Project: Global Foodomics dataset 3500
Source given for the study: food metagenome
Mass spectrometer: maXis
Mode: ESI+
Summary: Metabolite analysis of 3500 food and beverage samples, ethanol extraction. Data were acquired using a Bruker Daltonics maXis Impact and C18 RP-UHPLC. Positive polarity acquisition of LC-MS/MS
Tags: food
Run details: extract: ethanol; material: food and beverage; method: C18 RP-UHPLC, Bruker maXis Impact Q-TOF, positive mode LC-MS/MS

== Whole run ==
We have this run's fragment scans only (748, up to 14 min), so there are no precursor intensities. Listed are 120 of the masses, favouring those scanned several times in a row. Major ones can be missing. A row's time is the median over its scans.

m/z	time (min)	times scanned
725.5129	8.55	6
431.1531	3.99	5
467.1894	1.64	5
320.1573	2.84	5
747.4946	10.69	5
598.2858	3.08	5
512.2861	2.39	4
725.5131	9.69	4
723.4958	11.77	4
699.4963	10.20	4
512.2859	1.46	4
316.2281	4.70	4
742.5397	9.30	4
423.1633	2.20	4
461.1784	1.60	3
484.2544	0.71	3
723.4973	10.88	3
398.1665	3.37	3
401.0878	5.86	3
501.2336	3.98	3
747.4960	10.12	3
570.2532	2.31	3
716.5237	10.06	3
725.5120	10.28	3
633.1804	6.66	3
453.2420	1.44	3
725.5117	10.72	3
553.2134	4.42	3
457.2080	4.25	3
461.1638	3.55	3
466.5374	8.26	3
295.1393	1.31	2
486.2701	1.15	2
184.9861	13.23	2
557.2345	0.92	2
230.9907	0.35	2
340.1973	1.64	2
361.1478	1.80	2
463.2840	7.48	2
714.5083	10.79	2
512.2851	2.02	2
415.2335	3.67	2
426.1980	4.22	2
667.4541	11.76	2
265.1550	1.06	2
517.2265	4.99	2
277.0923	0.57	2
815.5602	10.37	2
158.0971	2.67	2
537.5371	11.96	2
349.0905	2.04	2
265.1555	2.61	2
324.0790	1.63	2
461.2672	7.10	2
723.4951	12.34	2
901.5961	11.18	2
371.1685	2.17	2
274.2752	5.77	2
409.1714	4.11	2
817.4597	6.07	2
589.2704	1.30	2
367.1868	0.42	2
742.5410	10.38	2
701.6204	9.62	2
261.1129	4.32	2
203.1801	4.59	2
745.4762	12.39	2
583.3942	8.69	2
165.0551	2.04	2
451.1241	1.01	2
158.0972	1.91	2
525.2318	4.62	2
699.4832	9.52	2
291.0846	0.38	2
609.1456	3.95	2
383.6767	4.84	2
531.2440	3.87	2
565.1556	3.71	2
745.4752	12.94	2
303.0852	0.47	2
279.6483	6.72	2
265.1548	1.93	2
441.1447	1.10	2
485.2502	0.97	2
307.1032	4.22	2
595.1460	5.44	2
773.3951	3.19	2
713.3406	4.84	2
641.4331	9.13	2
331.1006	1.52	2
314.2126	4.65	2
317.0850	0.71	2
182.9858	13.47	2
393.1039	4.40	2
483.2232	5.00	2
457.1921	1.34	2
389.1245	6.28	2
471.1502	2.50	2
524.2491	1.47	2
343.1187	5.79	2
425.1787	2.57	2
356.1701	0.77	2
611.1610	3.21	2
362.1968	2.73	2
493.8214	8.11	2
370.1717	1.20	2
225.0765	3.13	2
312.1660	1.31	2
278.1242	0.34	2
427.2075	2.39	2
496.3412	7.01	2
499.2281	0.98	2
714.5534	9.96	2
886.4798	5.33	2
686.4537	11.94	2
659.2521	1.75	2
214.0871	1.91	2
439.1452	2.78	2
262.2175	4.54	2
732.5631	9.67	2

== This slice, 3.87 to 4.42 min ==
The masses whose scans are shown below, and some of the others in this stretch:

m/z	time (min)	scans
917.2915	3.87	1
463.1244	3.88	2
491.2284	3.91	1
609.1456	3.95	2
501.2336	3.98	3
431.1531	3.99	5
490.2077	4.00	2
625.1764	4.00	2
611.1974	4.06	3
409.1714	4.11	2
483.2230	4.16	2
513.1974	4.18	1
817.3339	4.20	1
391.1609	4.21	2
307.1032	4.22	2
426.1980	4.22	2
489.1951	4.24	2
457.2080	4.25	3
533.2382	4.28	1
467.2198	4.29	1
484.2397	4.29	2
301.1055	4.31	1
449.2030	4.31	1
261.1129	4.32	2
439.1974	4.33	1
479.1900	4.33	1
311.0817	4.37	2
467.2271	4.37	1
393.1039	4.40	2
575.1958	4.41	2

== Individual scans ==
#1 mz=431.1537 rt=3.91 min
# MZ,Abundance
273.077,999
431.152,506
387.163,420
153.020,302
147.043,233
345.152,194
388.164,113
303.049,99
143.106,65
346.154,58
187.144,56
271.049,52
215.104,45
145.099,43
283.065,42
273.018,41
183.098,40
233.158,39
Likely formula C17H28O11 ([M+Na]+, ion C17H28NaO11+). A better scan would help confirm this. Confidence 0.90.
Peak formulas, by exact mass:
431.152 = C17H28NaO11+ precursor
387.163 = C16H28NaO9+
345.152 = C14H26NaO8+
283.065 = C7H16NaO10+
273.077 = C15H13O5+
153.020 = C7H5O4+
143.106 = C8H15O2+

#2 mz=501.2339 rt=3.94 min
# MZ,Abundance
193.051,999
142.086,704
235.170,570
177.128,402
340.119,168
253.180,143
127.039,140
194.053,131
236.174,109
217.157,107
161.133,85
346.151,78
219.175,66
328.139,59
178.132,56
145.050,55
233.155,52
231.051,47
Ion formula probably C24H37O11+. Confidence 0.54.
Peak formulas, by exact mass:
253.180 = C15H25O3+
235.170 = C15H23O2+
233.155 = C15H21O2+
231.051 = C9H11O7+
219.175 = C15H23O+
193.051 = C10H9O4+
177.128 = C12H17O+
161.133 = C12H17+
145.050 = C6H9O4+
127.039 = C6H7O3+

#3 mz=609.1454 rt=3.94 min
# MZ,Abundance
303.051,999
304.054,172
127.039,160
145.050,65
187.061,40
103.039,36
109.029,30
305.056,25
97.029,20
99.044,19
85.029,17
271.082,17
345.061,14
[M+H]+ of C27H28O16; a weak lead is CC(O)(CC(=O)O)CC(=O)OCC1OC(Oc2c(-c3ccc(O)c(O)c3)oc3cc(O)cc(O)c3c2=O)C(O)C(O)C1O or something close to it. Confidence 0.52.
Peak formulas, by exact mass:
303.051 = C15H11O7+
145.050 = C6H9O4+
127.039 = C6H7O3+
Chance of each structure for C27H28O16 [M+H]+:
CC(O)(CC(=O)O)CC(=O)OCC1OC(Oc2c(-c3ccc(O)c(O)c3)oc3cc(O)cc(O)c3c2=O)C(O)C(O)C1O 34%
other 66%

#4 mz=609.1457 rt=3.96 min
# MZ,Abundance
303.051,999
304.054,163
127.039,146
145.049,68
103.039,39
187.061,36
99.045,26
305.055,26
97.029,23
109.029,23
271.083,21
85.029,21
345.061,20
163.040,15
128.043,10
[M+H]+ of C27H28O16; a weak lead is CC(O)(CC(=O)O)CC(=O)OCC1OC(Oc2c(-c3ccc(O)c(O)c3)oc3cc(O)cc(O)c3c2=O)C(O)C(O)C1O or something close to it. Confidence 0.52.
Peak formulas, by exact mass:
303.051 = C15H11O7+
145.049 = C6H9O4+
127.039 = C6H7O3+
Chance of each structure for C27H28O16 [M+H]+:
CC(O)(CC(=O)O)CC(=O)OCC1OC(Oc2c(-c3ccc(O)c(O)c3)oc3cc(O)cc(O)c3c2=O)C(O)C(O)C1O 34%
other 66%

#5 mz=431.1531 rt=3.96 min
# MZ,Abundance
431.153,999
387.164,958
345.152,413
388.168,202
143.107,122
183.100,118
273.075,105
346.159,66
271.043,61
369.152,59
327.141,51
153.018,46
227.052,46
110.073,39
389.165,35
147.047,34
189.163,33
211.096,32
Likely formula C17H28O11 ([M+Na]+, ion C17H28NaO11+). Confidence 0.92.
Peak formulas, by exact mass:
431.153 = C17H28NaO11+ precursor
387.164 = C16H28NaO9+
369.152 = C16H26NaO8+
345.152 = C14H26NaO8+
327.141 = C14H24NaO7+
271.043 = C9H12NaO8+
183.100 = C8H16NaO3+
153.018 = C7H5O4+
143.107 = C8H15O2+

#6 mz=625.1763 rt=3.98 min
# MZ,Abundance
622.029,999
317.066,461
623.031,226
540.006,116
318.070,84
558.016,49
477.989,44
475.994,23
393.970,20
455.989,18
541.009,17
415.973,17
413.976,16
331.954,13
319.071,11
Composition C28H33O16+; not identified further. Some main peaks are unassigned, so the spectrum may be mixed.

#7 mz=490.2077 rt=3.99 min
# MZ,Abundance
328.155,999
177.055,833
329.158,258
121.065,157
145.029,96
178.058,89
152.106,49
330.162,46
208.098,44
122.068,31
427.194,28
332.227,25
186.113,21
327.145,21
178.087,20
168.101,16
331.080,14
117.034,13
Likely formula C25H31NO9 ([M+H]+, ion C25H32NO9+). Confidence 0.98.
Peak formulas, by exact mass:
328.155 = C19H22NO4+
208.098 = C11H14NO3+
177.055 = C10H9O3+
145.029 = C9H5O2+
121.065 = C8H9O+

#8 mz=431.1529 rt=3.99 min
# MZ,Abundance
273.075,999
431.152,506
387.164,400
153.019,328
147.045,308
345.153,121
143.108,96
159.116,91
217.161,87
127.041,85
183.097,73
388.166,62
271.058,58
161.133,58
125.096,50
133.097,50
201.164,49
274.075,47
Likely formula C17H28O11 ([M+Na]+, ion C17H28NaO11+). A better scan would help confirm this. Confidence 0.90.
Peak formulas, by exact mass:
431.152 = C17H28NaO11+ precursor
387.164 = C16H28NaO9+
345.153 = C14H26NaO8+
217.161 = C15H21O+
201.164 = C15H21+
161.133 = C12H17+
153.019 = C7H5O4+
147.045 = C9H7O2+
143.108 = C8H15O2+
125.096 = C8H13O+

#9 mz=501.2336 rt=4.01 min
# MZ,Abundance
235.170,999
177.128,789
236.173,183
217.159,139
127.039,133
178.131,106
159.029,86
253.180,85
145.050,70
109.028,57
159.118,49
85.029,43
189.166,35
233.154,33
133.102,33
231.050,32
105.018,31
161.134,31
Composition C24H37O11+; not identified further. Confidence 0.97.
Peak formulas, by exact mass:
253.180 = C15H25O3+
235.170 = C15H23O2+
217.159 = C15H21O+
177.128 = C12H17O+
159.118 = C12H15+
159.029 = C6H7O5+
145.050 = C6H9O4+
127.039 = C6H7O3+
109.028 = C6H5O2+
85.029 = C4H5O2+

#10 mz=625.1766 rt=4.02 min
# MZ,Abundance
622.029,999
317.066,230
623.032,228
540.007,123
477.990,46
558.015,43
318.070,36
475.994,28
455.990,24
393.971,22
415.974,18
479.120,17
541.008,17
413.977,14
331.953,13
Composition C28H33O16+; not identified further. Some main peaks are unassigned, so the spectrum may be mixed.

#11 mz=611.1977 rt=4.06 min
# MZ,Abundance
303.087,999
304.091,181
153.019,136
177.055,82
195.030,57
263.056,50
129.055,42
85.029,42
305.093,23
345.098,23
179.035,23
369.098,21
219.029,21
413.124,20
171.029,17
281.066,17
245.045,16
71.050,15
[M+H]+ of C28H34O15; a weak lead is Hesperidin, COc1ccc(C2CC(=O)c3c(O)cc(OC4OC(COC5OC(C)C(O)C(O)C5O)C(O)C(O)C4O)cc3O2)cc1O or something close to it. Confidence 0.52. Class: Flavonoids.
Peak formulas, by exact mass:
303.087 = C16H15O6+
263.056 = C13H11O6+
195.030 = C9H7O5+
177.055 = C10H9O3+
153.019 = C7H5O4+
129.055 = C6H9O3+
85.029 = C4H5O2+

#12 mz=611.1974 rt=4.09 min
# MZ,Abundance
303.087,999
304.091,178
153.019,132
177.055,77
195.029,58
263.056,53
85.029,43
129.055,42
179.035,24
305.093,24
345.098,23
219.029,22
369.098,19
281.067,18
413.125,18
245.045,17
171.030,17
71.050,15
[M+H]+ of C28H34O15; a weak lead is Hesperidin, COc1ccc(C2CC(=O)c3c(O)cc(OC4OC(COC5OC(C)C(O)C(O)C5O)C(O)C(O)C4O)cc3O2)cc1O or something close to it. Confidence 0.52. Class: Flavonoids.
Peak formulas, by exact mass:
303.087 = C16H15O6+
263.056 = C13H11O6+
195.029 = C9H7O5+
177.055 = C10H9O3+
153.019 = C7H5O4+
129.055 = C6H9O3+
85.029 = C4H5O2+

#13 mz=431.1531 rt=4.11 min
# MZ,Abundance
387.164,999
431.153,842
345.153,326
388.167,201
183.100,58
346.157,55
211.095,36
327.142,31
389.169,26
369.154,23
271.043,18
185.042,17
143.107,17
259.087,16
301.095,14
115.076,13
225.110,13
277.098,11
Likely formula C17H28O11 ([M+Na]+, ion C17H28NaO11+). Confidence 0.97.
Peak formulas, by exact mass:
431.153 = C17H28NaO11+ precursor
387.164 = C16H28NaO9+
345.153 = C14H26NaO8+
183.100 = C8H16NaO3+

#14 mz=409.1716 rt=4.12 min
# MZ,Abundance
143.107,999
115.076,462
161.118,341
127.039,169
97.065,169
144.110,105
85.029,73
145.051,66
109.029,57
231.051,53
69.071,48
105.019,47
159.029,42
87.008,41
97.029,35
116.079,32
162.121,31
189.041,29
Composition C17H29O11+; not identified further. Confidence 0.98.
Peak formulas, by exact mass:
231.051 = C9H11O7+
161.118 = C8H17O3+
159.029 = C6H7O5+
145.051 = C6H9O4+
143.107 = C8H15O2+
127.039 = C6H7O3+
115.076 = C6H11O2+
109.029 = C6H5O2+
105.019 = C3H5O4+
97.065 = C6H9O+
87.008 = C3H3O3+
85.029 = C4H5O2+
69.071 = C5H9+

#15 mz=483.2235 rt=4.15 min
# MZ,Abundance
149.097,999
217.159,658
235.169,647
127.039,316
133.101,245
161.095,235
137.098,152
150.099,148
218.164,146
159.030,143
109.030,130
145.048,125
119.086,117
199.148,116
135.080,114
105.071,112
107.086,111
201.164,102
Composition C24H35O10+; not identified further. Confidence 0.98.
Peak formulas, by exact mass:
235.169 = C15H23O2+
217.159 = C15H21O+
201.164 = C15H21+
199.148 = C15H19+
159.030 = C6H7O5+
149.097 = C10H13O+
135.080 = C9H11O+
133.101 = C10H13+
127.039 = C6H7O3+
119.086 = C9H11+
107.086 = C8H11+
105.071 = C8H9+

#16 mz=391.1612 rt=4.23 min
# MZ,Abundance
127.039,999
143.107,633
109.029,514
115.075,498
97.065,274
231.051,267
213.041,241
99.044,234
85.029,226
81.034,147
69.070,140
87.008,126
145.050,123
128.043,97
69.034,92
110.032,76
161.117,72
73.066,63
Ion formula probably C17H27O10+. Confidence 0.89.
Peak formulas, by exact mass:
231.051 = C9H11O7+
213.041 = C9H9O6+
161.117 = C8H17O3+
145.050 = C6H9O4+
143.107 = C8H15O2+
127.039 = C6H7O3+
115.075 = C6H11O2+
109.029 = C6H5O2+
99.044 = C5H7O2+
97.065 = C6H9O+
87.008 = C3H3O3+
85.029 = C4H5O2+
81.034 = C5H5O+
73.066 = C4H9O+
69.070 = C5H9+
69.034 = C4H5O+

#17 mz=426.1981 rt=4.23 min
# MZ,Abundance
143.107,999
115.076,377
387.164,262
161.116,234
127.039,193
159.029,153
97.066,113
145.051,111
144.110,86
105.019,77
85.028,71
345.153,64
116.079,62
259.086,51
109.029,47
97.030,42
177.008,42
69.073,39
Likely formula C17H28O11 ([M+NH4]+, ion C17H32NO11+). Confidence 0.99.
Peak formulas, by exact mass:
159.029 = C6H7O5+
143.107 = C8H15O2+
127.039 = C6H7O3+
115.076 = C6H11O2+
109.029 = C6H5O2+
105.019 = C3H5O4+
97.066 = C6H9O+

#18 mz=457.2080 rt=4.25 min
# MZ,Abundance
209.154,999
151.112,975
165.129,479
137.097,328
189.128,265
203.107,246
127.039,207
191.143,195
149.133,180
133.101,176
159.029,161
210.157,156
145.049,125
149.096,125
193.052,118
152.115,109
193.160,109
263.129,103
Likely formula C22H32O10 ([M+H]+, ion C22H33O10+). Confidence 0.93. Class: Fatty Acyls.
Peak formulas, by exact mass:
263.129 = C15H19O4+
209.154 = C13H21O2+
203.107 = C13H15O2+
193.160 = C13H21O+
191.143 = C13H19O+
189.128 = C13H17O+
165.129 = C11H17O+
159.029 = C6H7O5+
151.112 = C10H15O+
149.133 = C11H17+
149.096 = C10H13O+
145.049 = C6H9O4+
137.097 = C9H13O+
133.101 = C10H13+
127.039 = C6H7O3+
Chance of each structure for C22H32O10 [M+H]+:
CC1=CC(=O)CC(C)(C)C1C=CC(C)OC1OC(COC(=O)CC(=O)O)C(O)C(O)C1O (in silico) 15%
other 85%

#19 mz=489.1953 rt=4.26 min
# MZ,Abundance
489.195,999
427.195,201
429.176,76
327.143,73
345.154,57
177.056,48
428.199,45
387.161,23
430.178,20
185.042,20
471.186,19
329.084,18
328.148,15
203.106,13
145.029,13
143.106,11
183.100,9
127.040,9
Likely formula C20H34O12 ([M+Na]+, ion C20H34NaO12+). Confidence 0.96. Class: Saccharolipids.
Peak formulas, by exact mass:
489.195 = C20H34NaO12+ precursor
471.186 = C20H32NaO11+
429.176 = C18H30NaO10+
427.195 = C19H32NaO9+
329.084 = C12H18NaO9+
327.143 = C14H24NaO7+
203.106 = C11H16NaO2+
185.042 = C6H10NaO5+
183.100 = C8H16NaO3+
177.056 = C10H9O3+
145.029 = C9H5O2+
143.106 = C8H15O2+
127.040 = C6H7O3+

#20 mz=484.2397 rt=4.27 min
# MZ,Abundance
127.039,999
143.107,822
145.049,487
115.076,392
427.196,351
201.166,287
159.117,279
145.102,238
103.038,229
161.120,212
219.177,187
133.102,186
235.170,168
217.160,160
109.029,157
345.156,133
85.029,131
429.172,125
Comes out with scan 19, and together they fit one molecule, C20H34O12, as [M+Na]+ there and [M+NH4]+ here. That would make the ion C20H38NO12+.
Peak formulas, by exact mass:
235.170 = C15H23O2+
217.160 = C15H21O+
161.120 = C11H15N+•
159.117 = C12H15+
145.102 = C11H13+
145.049 = C6H9O4+
143.107 = C8H15O2+
133.102 = C10H13+
127.039 = C6H7O3+
115.076 = C6H11O2+
109.029 = C6H5O2+
85.029 = C4H5O2+

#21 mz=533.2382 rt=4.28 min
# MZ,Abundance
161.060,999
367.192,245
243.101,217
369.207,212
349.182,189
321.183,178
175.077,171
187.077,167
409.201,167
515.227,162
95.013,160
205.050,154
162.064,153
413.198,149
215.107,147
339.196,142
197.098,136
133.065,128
[M+H]+ of C28H36O10; a weak lead is Nomilinic acid, CC(=O)OC(CC(=O)O)C1(C)C(C(C)(C)O)CC(=O)C2(C)C1CCC1(C)C(c3ccoc3)OC(=O)C3OC312 or something close to it. Confidence 0.51.
Peak formulas, by exact mass:
515.227 = C28H35O9+
413.198 = C24H29O6+
409.201 = C25H29O5+
369.207 = C23H29O4+
367.192 = C23H27O4+
349.182 = C23H25O3+
339.196 = C22H27O3+
215.107 = C14H15O2+
205.050 = C11H9O4+
187.077 = C12H11O2+
175.077 = C11H11O2+
161.060 = C10H9O2+
133.065 = C9H9O+
95.013 = C5H3O2+
Chance of each structure for C28H36O10 [M+H]+:
Nomilinic acid, CC(=O)OC(CC(=O)O)C1(C)C(C(C)(C)O)CC(=O)C2(C)C1CCC1(C)C(c3ccoc3)OC(=O)C3OC312 48%
CC(=O)OC(C)(C)C1C(=O)CC2(C)C(CCC3(C)C(c4ccoc4)OC(=O)C4OC432)C1(C)C(O)CC(=O)O 6%
CC(=O)OC1CC2C(C)(C)OC(=O)CC(O)C2(C)C2C(O)CC3(C)C(c4ccoc4)OC(=O)C4OC43C12C 5%
other 41%

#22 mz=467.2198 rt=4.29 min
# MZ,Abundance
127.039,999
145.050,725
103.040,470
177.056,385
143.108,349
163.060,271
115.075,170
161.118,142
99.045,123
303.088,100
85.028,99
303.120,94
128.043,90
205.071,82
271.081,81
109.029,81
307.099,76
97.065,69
Low-mass fragments fit 143.108 C8H15O2+, 109.029 C6H5O2+, 103.040 C4H7O3+, 99.045 C5H7O2+, 97.065 C6H9O+, 85.028 C4H5O2+.

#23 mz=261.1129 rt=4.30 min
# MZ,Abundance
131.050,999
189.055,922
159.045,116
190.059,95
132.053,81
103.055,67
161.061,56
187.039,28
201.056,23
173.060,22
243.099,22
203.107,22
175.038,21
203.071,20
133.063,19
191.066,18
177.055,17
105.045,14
Likely formula C15H16O4 ([M+H]+, ion C15H17O4+). Confidence 0.74. Class: Coumarins and derivatives.
Peak formulas, by exact mass:
189.055 = C11H9O3+
161.061 = C10H9O2+
159.045 = C10H7O2+
131.050 = C9H7O+
103.055 = C8H7+
Chance of each structure:
Meranzin, COc1ccc2ccc(=O)oc2c1CC(O)C(C)(C)O as [M+H-H2O]+ 13%
Isomeranzin, COc1ccc2ccc(=O)oc2c1CC(=O)C(C)C as [M+H]+ 9%
Meranzin, COc1ccc2ccc(=O)oc2c1CC1OC1(C)C as [M+H]+ 8%
other 70%

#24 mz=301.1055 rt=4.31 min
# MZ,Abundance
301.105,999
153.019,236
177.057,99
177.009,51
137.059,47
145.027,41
Ion formula probably C15H18NaO5+. Confidence 0.85.
Peak formulas, by exact mass:
301.105 = C15H18NaO5+ precursor
153.019 = C7H5O4+
145.027 = C7H6NaO2+

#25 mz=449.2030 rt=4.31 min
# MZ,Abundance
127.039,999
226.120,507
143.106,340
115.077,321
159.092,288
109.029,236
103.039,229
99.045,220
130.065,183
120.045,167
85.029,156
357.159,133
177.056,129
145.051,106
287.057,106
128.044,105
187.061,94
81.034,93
Ion formula probably C20H33O11+. Confidence 0.80.
Peak formulas, by exact mass:
226.120 = C12H18O4+•
187.061 = C8H11O5+
177.056 = C10H9O3+
145.051 = C6H9O4+
127.039 = C6H7O3+
115.077 = C6H11O2+
109.029 = C6H5O2+
103.039 = C4H7O3+
99.045 = C5H7O2+
85.029 = C4H5O2+
81.034 = C5H5O+

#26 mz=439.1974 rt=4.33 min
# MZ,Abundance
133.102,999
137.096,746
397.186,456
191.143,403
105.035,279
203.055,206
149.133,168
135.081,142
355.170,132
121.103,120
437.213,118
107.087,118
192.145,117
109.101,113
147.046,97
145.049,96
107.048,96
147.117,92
Composition C22H31O9+; not identified further. A better scan would help confirm this. Confidence 0.93.
Peak formulas, by exact mass:
397.186 = C20H29O8+
203.055 = C8H11O6+
149.133 = C11H17+
147.117 = C11H15+
135.081 = C9H11O+
133.102 = C10H13+
121.103 = C9H13+
109.101 = C8H13+

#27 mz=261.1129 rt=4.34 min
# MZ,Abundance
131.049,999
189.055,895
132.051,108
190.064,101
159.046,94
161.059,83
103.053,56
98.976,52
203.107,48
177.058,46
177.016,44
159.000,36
Tentatively Meranzin, COc1ccc2ccc(=O)oc2c1CC(O)C(C)(C)O (C15H18O5, [M+H-H2O]+). Another ion of the same compound would help confirm this. Confidence 0.51.
Peak formulas, by exact mass:
203.107 = C13H15O2+
189.055 = C11H9O3+
131.049 = C9H7O+

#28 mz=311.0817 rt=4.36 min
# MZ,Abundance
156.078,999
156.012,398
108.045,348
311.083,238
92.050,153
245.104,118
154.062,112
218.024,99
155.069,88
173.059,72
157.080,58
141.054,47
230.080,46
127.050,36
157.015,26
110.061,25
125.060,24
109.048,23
Likely Sulfadimethoxine, COc1cc(NS(=O)(=O)c2ccc(N)cc2)nc(OC)n1 (C12H14N4O4S, [M+H]+). Confidence 0.79. Class: Benzene and substituted derivatives.
Peak formulas, by exact mass:
311.083 = C12H15N4O4S+ precursor
245.104 = C12H13N4O2+
218.024 = C6H8N3O4S+ (*S(=O)(=O)Nc1cc(OC)nc(OC)n1)
156.078 = C6H10N3O2+ (*Nc1cc(OC)nc(OC)n1)
156.012 = C6H6NO2S+ (*S(=O)(=O)c1ccc(N)cc1)
154.062 = C6H8N3O2+ (*Nc1cc(OC)nc(OC)n1)
108.045 = C6H6NO+
92.050 = C6H6N+ (*c1ccc(N)cc1)
Chance of each structure for C12H14N4O4S [M+H]+:
Sulfadimethoxine, COc1cc(NS(=O)(=O)c2ccc(N)cc2)nc(OC)n1 79%
sulphamoprine, COc1cc(OC)nc(NS(=O)(=O)c2ccc(N)cc2)n1 9%
Sulfadoxine, COc1ncnc(NS(=O)(=O)c2ccc(N)cc2)c1OC 5%
other 7%

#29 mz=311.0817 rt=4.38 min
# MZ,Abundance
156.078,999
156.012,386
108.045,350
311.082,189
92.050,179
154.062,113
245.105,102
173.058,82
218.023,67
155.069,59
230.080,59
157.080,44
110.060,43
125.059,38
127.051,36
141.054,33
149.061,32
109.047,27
Likely Sulfadimethoxine, COc1cc(NS(=O)(=O)c2ccc(N)cc2)nc(OC)n1 (C12H14N4O4S, [M+H]+). Confidence 0.79. Class: Benzene and substituted derivatives.
Peak formulas, by exact mass:
311.082 = C12H15N4O4S+ precursor
245.105 = C12H13N4O2+
218.023 = C6H8N3O4S+ (*S(=O)(=O)Nc1cc(OC)nc(OC)n1)
156.078 = C6H10N3O2+ (*Nc1cc(OC)nc(OC)n1)
156.012 = C6H6NO2S+ (*S(=O)(=O)c1ccc(N)cc1)
154.062 = C6H8N3O2+ (*Nc1cc(OC)nc(OC)n1)
110.060 = C6H8NO+
108.045 = C6H6NO+
92.050 = C6H6N+ (*c1ccc(N)cc1)
Chance of each structure for C12H14N4O4S [M+H]+:
Sulfadimethoxine, COc1cc(NS(=O)(=O)c2ccc(N)cc2)nc(OC)n1 79%
sulphamoprine, COc1cc(OC)nc(NS(=O)(=O)c2ccc(N)cc2)n1 9%
Sulfadoxine, COc1ncnc(NS(=O)(=O)c2ccc(N)cc2)c1OC 5%
other 7%

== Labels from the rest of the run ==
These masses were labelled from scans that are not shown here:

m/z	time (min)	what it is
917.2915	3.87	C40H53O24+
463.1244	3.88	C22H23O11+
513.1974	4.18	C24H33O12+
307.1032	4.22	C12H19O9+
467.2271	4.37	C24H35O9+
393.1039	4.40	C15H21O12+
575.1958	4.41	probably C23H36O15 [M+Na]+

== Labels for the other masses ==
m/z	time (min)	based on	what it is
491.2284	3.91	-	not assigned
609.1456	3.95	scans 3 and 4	tentatively CC(O)(CC(=O)O)CC(=O)OCC1OC(Oc2c(-c3ccc(O)c(O)c3)oc3cc(O)cc(O)c3c2=O)C(O)C(O)C1O or an isomer, C27H28O16 [M+H]+
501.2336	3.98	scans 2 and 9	tentatively C24H37O11+
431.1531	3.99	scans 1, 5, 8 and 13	probably C17H28O11 [M+Na]+
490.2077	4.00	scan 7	probably C25H31NO9 [M+H]+
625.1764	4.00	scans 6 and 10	probably C28H33O16+ (the spectrum may be mixed)
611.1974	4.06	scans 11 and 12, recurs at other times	tentatively Hesperidin or an isomer, C28H34O15 [M+H]+ (perhaps background, or a peak's tail)
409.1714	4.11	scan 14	C17H29O11+
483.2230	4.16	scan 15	C24H35O10+
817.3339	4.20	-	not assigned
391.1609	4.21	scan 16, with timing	probably [M+H-H2O]+ of the molecule that gives 426.1980 (C17H28O11)
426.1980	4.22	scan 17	probably C17H28O11 [M+NH4]+
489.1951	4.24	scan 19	probably C20H34O12 [M+Na]+
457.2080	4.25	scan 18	probably C22H32O10 [M+H]+
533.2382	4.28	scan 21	tentatively Nomilinic acid or an isomer, C28H36O10 [M+H]+
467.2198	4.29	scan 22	not assigned
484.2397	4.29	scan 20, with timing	probably [M+NH4]+ of the molecule that gives 489.1951 (C20H34O12)
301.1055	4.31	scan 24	tentatively C15H18NaO5+
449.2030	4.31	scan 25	tentatively C20H33O11+
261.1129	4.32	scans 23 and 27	tentatively Meranzin, C15H18O5 [M+H-H2O]+
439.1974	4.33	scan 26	probably C22H31O9+
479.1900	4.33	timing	probably [M+Na]+ of the molecule that gives 457.2080 (C22H32O10)
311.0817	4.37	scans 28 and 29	likely Sulfadimethoxine, C12H14N4O4S [M+H]+, often an added standard

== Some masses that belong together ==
- At 4.22 min, 2 masses probably come from one molecule, C17H28O11: 426.1980 [M+NH4]+ and 391.1609 [M+H-H2O]+.
- At 4.24 min, 2 masses probably come from one molecule, C20H34O12: 489.1951 [M+Na]+ and 484.2397 [M+NH4]+.
- At 4.25 min, 2 masses probably come from one molecule, C22H32O10: 457.2080 [M+H]+ and 479.1900 [M+Na]+.